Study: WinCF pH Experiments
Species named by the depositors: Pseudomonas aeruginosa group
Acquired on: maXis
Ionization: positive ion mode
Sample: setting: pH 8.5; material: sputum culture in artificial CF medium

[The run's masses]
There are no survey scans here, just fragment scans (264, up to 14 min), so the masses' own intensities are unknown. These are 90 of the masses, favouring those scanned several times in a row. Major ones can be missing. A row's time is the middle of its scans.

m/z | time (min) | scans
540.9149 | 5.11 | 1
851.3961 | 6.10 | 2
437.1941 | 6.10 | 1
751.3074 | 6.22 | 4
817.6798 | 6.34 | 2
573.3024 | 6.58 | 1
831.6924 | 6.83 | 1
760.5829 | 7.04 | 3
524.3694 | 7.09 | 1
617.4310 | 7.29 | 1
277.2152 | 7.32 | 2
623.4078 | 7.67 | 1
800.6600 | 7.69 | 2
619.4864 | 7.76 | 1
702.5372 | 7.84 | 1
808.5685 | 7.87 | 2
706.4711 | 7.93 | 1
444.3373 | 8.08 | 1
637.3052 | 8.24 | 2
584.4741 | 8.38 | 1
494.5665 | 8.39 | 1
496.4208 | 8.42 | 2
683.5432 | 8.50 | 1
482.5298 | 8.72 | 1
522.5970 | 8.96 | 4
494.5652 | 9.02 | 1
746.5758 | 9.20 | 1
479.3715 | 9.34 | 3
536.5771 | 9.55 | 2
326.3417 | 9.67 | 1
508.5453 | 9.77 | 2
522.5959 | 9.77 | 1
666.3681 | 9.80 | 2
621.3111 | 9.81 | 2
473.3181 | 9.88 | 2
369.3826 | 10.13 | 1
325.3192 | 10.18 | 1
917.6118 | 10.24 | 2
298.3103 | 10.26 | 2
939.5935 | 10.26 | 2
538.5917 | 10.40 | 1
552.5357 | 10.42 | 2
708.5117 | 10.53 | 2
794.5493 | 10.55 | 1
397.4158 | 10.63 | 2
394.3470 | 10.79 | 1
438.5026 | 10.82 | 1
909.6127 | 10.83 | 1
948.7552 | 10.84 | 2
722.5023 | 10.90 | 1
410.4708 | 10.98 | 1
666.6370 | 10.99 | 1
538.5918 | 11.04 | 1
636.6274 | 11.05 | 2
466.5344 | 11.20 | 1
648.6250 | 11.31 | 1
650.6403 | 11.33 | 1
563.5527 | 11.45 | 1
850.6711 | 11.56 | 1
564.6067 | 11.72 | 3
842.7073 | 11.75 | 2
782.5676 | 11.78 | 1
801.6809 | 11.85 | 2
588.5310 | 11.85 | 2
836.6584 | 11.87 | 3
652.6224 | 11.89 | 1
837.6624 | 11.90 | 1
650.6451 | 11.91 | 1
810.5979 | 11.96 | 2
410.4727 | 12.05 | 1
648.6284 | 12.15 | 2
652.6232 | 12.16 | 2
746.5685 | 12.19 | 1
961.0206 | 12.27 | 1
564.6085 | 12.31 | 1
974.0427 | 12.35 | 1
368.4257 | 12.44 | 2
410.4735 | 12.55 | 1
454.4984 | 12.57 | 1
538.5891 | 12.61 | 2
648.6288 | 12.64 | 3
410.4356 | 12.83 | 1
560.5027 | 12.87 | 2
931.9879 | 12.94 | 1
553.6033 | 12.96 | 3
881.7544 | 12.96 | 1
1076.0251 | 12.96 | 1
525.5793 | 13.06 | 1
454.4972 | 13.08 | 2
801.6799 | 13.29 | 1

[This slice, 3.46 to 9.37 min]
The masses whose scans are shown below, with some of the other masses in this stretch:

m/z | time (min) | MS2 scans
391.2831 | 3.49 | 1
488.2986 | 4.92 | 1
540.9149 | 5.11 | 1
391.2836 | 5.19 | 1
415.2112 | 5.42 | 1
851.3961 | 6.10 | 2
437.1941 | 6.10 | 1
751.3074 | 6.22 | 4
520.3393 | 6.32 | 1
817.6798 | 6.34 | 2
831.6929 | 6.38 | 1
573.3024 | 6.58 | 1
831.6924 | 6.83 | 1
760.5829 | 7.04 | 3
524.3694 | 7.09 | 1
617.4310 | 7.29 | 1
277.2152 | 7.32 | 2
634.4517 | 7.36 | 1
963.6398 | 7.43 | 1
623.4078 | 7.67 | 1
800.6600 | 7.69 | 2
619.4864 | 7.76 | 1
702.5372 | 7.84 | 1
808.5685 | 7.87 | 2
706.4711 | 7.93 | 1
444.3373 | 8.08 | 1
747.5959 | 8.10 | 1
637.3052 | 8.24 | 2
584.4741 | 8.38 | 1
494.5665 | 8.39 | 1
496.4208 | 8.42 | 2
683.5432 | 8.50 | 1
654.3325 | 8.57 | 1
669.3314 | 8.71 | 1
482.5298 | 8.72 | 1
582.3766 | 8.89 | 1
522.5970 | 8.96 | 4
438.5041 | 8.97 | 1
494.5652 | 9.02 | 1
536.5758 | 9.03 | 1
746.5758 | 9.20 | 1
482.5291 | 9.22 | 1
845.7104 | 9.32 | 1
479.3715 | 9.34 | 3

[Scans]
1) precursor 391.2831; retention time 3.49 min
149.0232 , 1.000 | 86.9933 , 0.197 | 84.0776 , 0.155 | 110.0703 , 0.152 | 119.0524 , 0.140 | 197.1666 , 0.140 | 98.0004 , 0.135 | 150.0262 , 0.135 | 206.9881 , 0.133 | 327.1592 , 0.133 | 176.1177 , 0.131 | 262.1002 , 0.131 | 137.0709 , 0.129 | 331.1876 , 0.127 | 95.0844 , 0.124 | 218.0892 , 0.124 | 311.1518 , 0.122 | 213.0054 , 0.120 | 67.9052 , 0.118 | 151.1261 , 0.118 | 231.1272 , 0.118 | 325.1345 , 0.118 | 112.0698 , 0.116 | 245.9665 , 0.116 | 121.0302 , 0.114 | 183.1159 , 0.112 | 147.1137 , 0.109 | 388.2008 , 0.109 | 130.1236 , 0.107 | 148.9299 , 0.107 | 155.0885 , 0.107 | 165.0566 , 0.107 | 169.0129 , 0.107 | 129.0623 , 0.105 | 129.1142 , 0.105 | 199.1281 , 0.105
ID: Best ion formula, uncertain: C24H39O4+. Some main peaks are unassigned, so the spectrum may be mixed.

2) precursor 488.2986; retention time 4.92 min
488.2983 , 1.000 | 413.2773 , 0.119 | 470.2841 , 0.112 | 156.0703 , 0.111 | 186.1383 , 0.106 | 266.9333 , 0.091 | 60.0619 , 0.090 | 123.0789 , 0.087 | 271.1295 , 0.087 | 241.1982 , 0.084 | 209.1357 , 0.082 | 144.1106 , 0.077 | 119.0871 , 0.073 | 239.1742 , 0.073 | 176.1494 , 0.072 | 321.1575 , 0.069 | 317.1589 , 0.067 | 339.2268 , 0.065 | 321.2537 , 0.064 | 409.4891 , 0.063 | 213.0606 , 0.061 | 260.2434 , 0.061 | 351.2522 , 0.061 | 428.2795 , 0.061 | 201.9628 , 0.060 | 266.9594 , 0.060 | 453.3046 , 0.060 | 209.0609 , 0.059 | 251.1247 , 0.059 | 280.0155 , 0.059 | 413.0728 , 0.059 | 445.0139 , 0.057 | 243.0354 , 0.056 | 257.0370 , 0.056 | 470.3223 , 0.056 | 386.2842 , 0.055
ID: Best ion formula, uncertain: C26H43NNaO6+. A better scan would help confirm this.

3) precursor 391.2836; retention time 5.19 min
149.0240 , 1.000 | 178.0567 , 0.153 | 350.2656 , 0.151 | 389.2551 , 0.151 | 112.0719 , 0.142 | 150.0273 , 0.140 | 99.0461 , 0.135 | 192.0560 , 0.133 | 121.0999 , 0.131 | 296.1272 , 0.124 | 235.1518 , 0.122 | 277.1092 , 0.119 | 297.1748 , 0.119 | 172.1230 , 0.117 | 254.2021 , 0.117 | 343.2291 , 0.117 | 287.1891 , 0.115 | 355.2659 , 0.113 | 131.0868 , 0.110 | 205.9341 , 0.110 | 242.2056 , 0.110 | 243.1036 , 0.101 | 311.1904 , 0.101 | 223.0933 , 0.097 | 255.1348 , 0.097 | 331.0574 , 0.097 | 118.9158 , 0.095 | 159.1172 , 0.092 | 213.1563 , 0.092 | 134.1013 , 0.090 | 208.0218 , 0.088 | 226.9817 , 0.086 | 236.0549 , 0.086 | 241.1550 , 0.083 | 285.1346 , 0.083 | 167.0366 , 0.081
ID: Composition C24H39O4+; not identified further.

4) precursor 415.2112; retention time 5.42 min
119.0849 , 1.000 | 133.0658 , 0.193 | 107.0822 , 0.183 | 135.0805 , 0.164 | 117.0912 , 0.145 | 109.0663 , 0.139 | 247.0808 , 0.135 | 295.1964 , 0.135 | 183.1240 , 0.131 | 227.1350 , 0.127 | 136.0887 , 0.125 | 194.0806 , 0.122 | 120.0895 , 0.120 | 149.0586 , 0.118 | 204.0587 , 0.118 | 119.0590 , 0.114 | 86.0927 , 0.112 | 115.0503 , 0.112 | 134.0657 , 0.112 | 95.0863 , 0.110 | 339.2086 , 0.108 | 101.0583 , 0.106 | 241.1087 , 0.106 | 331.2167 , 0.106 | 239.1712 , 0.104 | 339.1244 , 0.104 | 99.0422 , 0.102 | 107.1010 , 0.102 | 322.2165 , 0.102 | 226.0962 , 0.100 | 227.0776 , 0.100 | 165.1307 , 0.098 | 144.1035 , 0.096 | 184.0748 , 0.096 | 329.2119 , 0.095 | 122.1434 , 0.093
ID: Best ion formula, uncertain: C22H32NaO6+.

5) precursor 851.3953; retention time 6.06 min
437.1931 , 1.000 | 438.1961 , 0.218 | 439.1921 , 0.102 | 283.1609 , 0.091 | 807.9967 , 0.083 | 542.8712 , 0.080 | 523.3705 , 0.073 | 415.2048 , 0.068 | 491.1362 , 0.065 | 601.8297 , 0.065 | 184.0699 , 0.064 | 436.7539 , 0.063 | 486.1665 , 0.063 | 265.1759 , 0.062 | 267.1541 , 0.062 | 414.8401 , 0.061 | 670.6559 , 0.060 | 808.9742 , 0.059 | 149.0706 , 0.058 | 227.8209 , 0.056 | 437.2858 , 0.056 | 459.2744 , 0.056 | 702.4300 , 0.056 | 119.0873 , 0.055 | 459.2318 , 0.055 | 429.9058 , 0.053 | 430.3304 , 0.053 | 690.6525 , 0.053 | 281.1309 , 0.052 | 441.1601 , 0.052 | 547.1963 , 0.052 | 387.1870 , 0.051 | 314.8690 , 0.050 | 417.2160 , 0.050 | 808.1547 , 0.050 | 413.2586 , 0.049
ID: Best ion formula, uncertain: C48H60NaO12+. A better scan would help confirm this.
Fragment ions: m/z 265.1759 C14H26NaO3+; m/z 387.1870 C15H31O11+; m/z 417.2160 C29H30NaO+; m/z 459.2744 C27H39O6+; m/z 491.1362 C27H23O9+

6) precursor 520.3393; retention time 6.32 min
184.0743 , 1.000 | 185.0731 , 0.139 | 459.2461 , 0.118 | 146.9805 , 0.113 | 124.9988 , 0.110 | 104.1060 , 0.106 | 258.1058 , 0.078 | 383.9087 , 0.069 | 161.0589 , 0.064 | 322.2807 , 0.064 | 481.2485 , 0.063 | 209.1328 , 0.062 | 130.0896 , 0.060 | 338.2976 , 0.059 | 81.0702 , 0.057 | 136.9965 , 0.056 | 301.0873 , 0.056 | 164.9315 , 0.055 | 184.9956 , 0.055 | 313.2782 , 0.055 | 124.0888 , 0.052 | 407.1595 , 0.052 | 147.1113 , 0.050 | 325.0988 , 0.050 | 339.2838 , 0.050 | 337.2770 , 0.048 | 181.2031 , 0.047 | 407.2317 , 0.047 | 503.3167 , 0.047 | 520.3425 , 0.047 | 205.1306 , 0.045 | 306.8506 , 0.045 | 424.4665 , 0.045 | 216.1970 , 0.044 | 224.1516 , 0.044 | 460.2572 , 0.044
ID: A weak lead: LPC 18:2, C26H50NO7P, [M+H]+.
Fragment ions: m/z 81.0702 C6H9+; m/z 104.1060 C5H14NO+; m/z 124.9988 C2H6O4P+; m/z 161.0589 C10H9O2+; m/z 209.1328 C16H17+; m/z 216.1970 C12H26NO2+; m/z 407.2317 C23H36O4P+; m/z 520.3425 C26H51NO7P+ (precursor)

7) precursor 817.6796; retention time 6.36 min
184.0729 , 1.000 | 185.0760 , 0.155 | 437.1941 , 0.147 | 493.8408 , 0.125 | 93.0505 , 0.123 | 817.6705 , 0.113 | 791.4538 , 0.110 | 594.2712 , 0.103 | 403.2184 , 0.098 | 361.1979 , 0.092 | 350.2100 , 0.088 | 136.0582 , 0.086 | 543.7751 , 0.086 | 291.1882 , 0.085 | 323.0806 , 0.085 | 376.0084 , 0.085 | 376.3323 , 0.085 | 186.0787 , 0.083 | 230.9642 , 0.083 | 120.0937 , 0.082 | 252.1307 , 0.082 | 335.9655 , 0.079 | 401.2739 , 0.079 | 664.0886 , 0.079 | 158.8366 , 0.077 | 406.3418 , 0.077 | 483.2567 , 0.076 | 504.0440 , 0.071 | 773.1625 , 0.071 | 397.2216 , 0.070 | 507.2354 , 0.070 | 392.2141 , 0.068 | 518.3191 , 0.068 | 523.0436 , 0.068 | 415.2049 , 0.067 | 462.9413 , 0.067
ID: A weak lead: PC O-38:2, C46H90NO7P, [M+NH4]+.
Fragment ions: m/z 406.3418 C22H49NO3P+; m/z 817.6705 C46H94N2O7P+ (precursor)

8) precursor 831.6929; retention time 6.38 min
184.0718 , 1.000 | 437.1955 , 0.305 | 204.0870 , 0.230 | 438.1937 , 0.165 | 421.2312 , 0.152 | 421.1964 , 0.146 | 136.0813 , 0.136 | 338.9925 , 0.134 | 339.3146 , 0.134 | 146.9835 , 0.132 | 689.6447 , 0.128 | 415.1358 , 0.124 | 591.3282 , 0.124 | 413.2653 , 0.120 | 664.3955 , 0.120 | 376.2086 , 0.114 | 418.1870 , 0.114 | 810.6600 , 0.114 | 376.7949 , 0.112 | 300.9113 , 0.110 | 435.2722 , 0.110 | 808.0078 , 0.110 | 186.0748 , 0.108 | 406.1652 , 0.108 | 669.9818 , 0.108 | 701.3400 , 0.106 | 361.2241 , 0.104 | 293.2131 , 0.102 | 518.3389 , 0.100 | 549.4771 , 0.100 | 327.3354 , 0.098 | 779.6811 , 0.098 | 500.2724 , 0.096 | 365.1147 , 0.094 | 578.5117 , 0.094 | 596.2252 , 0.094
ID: Best ion formula, uncertain: C47H96N2O7P+. A better scan would help confirm this.

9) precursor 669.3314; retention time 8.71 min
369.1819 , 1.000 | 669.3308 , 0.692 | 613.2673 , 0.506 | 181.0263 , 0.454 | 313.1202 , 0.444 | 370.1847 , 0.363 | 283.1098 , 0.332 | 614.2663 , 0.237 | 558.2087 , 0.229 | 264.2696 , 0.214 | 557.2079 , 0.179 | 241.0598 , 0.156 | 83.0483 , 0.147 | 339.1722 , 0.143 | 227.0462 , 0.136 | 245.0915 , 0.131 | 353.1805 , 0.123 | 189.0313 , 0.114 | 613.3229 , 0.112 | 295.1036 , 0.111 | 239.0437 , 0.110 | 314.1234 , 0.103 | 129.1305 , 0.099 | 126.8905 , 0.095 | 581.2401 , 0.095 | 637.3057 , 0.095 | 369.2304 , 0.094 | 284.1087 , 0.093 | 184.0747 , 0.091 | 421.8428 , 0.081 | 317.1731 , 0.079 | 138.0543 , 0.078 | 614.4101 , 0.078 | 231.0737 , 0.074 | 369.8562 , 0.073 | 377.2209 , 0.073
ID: Mass differences fit C4H8 to 613.2673. Formula: undetermined. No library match.

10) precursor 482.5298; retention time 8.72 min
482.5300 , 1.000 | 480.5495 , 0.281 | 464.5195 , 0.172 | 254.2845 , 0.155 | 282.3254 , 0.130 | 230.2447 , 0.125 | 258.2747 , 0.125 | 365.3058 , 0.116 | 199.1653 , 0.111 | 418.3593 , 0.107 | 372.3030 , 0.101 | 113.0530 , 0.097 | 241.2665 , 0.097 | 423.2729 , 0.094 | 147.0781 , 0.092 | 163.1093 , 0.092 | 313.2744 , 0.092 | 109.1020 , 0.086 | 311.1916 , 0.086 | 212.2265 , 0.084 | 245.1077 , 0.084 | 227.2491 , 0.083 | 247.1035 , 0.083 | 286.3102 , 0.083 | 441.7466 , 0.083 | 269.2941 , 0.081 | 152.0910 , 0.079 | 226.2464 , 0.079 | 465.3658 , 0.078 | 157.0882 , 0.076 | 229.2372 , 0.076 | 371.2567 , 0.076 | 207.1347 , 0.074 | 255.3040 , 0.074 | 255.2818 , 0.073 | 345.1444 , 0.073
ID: Composition C32H68NO+; not identified further. A better scan would help confirm this.

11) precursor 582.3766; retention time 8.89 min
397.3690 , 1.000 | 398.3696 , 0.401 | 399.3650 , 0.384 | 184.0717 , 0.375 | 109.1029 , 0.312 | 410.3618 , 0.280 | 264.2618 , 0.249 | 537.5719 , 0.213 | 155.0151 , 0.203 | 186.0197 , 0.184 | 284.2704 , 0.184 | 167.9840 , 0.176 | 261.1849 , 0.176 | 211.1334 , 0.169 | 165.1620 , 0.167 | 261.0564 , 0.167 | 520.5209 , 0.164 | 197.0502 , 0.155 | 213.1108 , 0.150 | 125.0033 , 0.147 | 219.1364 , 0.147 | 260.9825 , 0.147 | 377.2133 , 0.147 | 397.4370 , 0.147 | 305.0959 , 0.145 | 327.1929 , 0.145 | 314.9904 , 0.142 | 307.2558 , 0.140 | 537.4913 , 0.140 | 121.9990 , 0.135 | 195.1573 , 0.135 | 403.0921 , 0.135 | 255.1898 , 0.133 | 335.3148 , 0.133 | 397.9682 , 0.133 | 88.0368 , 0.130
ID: Best ion formula, uncertain: C28H57NO9P+.

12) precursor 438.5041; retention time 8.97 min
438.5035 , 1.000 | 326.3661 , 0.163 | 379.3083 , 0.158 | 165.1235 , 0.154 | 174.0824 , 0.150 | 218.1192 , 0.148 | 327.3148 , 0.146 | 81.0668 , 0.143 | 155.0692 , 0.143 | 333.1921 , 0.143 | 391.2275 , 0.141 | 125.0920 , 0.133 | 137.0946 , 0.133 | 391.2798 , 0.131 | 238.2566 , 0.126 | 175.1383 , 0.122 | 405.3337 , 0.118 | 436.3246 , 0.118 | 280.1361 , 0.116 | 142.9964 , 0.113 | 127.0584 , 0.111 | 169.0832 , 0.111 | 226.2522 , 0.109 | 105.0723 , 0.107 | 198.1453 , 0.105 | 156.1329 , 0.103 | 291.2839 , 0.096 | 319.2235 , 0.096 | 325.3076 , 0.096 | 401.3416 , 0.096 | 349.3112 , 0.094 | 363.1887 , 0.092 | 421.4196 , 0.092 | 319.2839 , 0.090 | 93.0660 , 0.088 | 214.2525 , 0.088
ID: Best ion formula, uncertain: C30H64N+. A better scan would help confirm this. Some main peaks are unassigned, so the spectrum may be mixed.

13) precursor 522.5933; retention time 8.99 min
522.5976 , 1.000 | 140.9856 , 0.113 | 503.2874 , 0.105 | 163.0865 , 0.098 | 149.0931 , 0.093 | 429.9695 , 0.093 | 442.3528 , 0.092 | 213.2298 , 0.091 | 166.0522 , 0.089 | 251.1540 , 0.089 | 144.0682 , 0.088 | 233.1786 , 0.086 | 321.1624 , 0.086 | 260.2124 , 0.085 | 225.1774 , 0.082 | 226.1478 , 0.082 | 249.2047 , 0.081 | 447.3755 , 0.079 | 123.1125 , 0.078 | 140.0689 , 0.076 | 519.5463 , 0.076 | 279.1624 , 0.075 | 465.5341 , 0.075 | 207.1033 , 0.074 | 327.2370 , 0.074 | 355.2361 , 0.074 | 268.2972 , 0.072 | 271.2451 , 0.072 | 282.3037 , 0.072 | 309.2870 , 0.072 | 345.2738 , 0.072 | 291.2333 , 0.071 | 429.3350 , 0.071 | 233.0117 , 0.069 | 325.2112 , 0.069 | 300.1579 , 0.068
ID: Best ion formula, uncertain: C36H76N+. A better scan would help confirm this.

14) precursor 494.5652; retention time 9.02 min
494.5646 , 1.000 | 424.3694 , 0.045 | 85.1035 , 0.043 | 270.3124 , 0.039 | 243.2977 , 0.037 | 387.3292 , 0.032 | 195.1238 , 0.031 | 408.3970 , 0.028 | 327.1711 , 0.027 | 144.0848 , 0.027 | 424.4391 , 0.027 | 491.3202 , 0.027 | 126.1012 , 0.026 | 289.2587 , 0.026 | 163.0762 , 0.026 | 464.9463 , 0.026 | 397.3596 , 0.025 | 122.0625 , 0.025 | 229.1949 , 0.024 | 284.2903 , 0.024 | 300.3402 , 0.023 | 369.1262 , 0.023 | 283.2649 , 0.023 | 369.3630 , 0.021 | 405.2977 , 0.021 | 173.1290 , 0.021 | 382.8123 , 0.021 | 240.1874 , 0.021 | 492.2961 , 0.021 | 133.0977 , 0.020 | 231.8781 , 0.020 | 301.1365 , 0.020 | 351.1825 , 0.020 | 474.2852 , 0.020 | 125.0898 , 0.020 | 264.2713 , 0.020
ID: Best ion formula, uncertain: C34H72N+. A better scan would help confirm this.

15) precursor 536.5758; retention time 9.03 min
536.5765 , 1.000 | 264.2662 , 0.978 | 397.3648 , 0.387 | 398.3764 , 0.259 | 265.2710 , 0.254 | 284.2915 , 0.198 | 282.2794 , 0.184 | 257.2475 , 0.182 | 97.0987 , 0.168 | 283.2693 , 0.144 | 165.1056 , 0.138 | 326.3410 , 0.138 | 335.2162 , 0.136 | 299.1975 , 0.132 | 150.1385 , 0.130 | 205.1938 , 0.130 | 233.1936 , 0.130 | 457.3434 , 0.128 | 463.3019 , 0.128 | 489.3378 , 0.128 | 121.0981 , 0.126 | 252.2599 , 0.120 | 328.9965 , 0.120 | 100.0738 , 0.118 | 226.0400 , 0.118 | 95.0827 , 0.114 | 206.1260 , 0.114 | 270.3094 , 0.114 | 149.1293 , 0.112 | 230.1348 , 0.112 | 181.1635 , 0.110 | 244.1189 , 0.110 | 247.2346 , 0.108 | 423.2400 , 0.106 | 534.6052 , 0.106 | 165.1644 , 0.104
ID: Best ion formula, uncertain: C36H74NO+. Some main peaks are unassigned, so the spectrum may be mixed.

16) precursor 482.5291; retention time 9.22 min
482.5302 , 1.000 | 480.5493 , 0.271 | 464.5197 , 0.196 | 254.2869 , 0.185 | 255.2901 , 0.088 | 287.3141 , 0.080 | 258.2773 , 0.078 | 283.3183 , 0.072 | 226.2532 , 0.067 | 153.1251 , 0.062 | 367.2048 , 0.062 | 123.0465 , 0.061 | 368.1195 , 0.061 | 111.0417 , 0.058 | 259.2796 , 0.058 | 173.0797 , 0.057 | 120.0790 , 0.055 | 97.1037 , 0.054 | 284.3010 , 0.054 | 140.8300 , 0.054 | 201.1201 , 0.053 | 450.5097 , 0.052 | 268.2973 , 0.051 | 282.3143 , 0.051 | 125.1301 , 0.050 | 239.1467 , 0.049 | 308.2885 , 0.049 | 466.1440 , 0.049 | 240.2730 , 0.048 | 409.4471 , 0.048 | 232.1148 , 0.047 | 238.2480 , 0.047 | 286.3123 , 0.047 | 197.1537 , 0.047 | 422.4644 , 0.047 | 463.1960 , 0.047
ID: Composition C32H68NO+; not identified further. A better scan would help confirm this.

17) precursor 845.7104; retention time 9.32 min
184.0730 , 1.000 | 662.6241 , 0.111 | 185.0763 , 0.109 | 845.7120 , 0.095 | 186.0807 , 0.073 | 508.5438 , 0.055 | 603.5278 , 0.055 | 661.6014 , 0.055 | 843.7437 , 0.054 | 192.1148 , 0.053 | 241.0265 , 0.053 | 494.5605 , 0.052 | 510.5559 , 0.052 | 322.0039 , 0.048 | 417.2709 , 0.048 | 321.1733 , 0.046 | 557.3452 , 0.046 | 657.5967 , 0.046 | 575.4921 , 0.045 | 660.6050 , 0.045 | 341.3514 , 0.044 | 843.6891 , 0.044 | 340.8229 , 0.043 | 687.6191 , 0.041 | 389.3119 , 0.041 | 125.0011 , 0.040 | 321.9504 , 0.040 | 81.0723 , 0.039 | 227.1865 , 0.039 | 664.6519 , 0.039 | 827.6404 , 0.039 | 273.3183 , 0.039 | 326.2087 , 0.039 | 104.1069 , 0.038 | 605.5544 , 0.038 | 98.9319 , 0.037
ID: Best ion formula, uncertain: C48H98N2O7P+. Likely class: Glycerophospholipids.
Fragment ions: m/z 341.3514 C21H45N2O+; m/z 508.5438 C34H70NO+; m/z 575.4921 C32H68N2O4P+; m/z 657.5967 C40H82O4P+; m/z 660.6050 C39H83NO4P+; m/z 845.7120 C48H98N2O7P+ (precursor)

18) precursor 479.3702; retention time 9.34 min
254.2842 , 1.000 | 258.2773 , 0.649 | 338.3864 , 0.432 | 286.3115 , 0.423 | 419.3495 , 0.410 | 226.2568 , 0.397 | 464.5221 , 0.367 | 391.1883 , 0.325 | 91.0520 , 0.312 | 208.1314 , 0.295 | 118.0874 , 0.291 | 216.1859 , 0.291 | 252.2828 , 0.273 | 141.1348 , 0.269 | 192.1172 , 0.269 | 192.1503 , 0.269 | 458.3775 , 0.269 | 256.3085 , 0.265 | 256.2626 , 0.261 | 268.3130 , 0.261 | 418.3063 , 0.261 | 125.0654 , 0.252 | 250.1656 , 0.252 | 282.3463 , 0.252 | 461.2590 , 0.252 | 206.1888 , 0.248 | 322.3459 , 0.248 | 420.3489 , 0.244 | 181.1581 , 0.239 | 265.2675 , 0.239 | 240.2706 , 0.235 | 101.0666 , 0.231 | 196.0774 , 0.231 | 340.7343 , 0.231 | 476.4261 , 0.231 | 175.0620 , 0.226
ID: Mass differences fit C2H4O2 to 419.3495. Formula: undetermined. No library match.

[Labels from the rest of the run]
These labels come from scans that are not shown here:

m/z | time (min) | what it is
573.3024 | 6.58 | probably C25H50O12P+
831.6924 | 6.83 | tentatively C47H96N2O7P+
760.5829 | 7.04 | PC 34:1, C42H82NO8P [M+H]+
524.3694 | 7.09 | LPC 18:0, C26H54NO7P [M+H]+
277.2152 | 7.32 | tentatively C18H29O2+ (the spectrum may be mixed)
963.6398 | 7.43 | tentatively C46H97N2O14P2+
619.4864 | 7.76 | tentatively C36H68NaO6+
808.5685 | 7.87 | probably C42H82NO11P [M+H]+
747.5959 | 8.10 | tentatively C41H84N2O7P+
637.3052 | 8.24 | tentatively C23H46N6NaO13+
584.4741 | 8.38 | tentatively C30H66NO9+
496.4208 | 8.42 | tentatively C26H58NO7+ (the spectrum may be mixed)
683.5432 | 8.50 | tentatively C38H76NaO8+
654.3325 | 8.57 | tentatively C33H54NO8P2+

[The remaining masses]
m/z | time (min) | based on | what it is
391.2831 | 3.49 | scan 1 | tentatively C24H39O4+ (the spectrum may be mixed)
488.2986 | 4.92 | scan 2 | tentatively C26H43NNaO6+
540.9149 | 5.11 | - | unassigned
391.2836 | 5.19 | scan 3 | probably C24H39O4+
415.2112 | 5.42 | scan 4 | tentatively C22H32NaO6+
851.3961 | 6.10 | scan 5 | tentatively C48H60NaO12+
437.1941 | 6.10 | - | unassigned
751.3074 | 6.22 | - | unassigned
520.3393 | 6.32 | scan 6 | tentatively LPC 18:2, C26H50NO7P [M+H]+
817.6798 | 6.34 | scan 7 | tentatively PC O-38:2, C46H90NO7P [M+NH4]+
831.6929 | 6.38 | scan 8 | tentatively C47H96N2O7P+
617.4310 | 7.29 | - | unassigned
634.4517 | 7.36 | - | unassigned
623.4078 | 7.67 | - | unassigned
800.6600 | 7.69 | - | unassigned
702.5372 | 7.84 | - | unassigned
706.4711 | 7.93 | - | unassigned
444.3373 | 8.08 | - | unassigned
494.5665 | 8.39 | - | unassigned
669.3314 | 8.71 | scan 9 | unassigned
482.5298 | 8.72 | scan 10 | probably C32H68NO+
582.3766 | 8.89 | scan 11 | tentatively C28H57NO9P+
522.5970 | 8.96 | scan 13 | tentatively C36H76N+
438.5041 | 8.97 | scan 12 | tentatively C30H64N+ (the spectrum may be mixed)
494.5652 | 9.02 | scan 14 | tentatively C34H72N+
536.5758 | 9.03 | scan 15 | tentatively C36H74NO+ (the spectrum may be mixed)
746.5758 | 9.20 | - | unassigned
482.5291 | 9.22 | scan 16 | probably C32H68NO+
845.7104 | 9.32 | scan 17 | tentatively C48H98N2O7P+
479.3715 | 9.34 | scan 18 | unassigned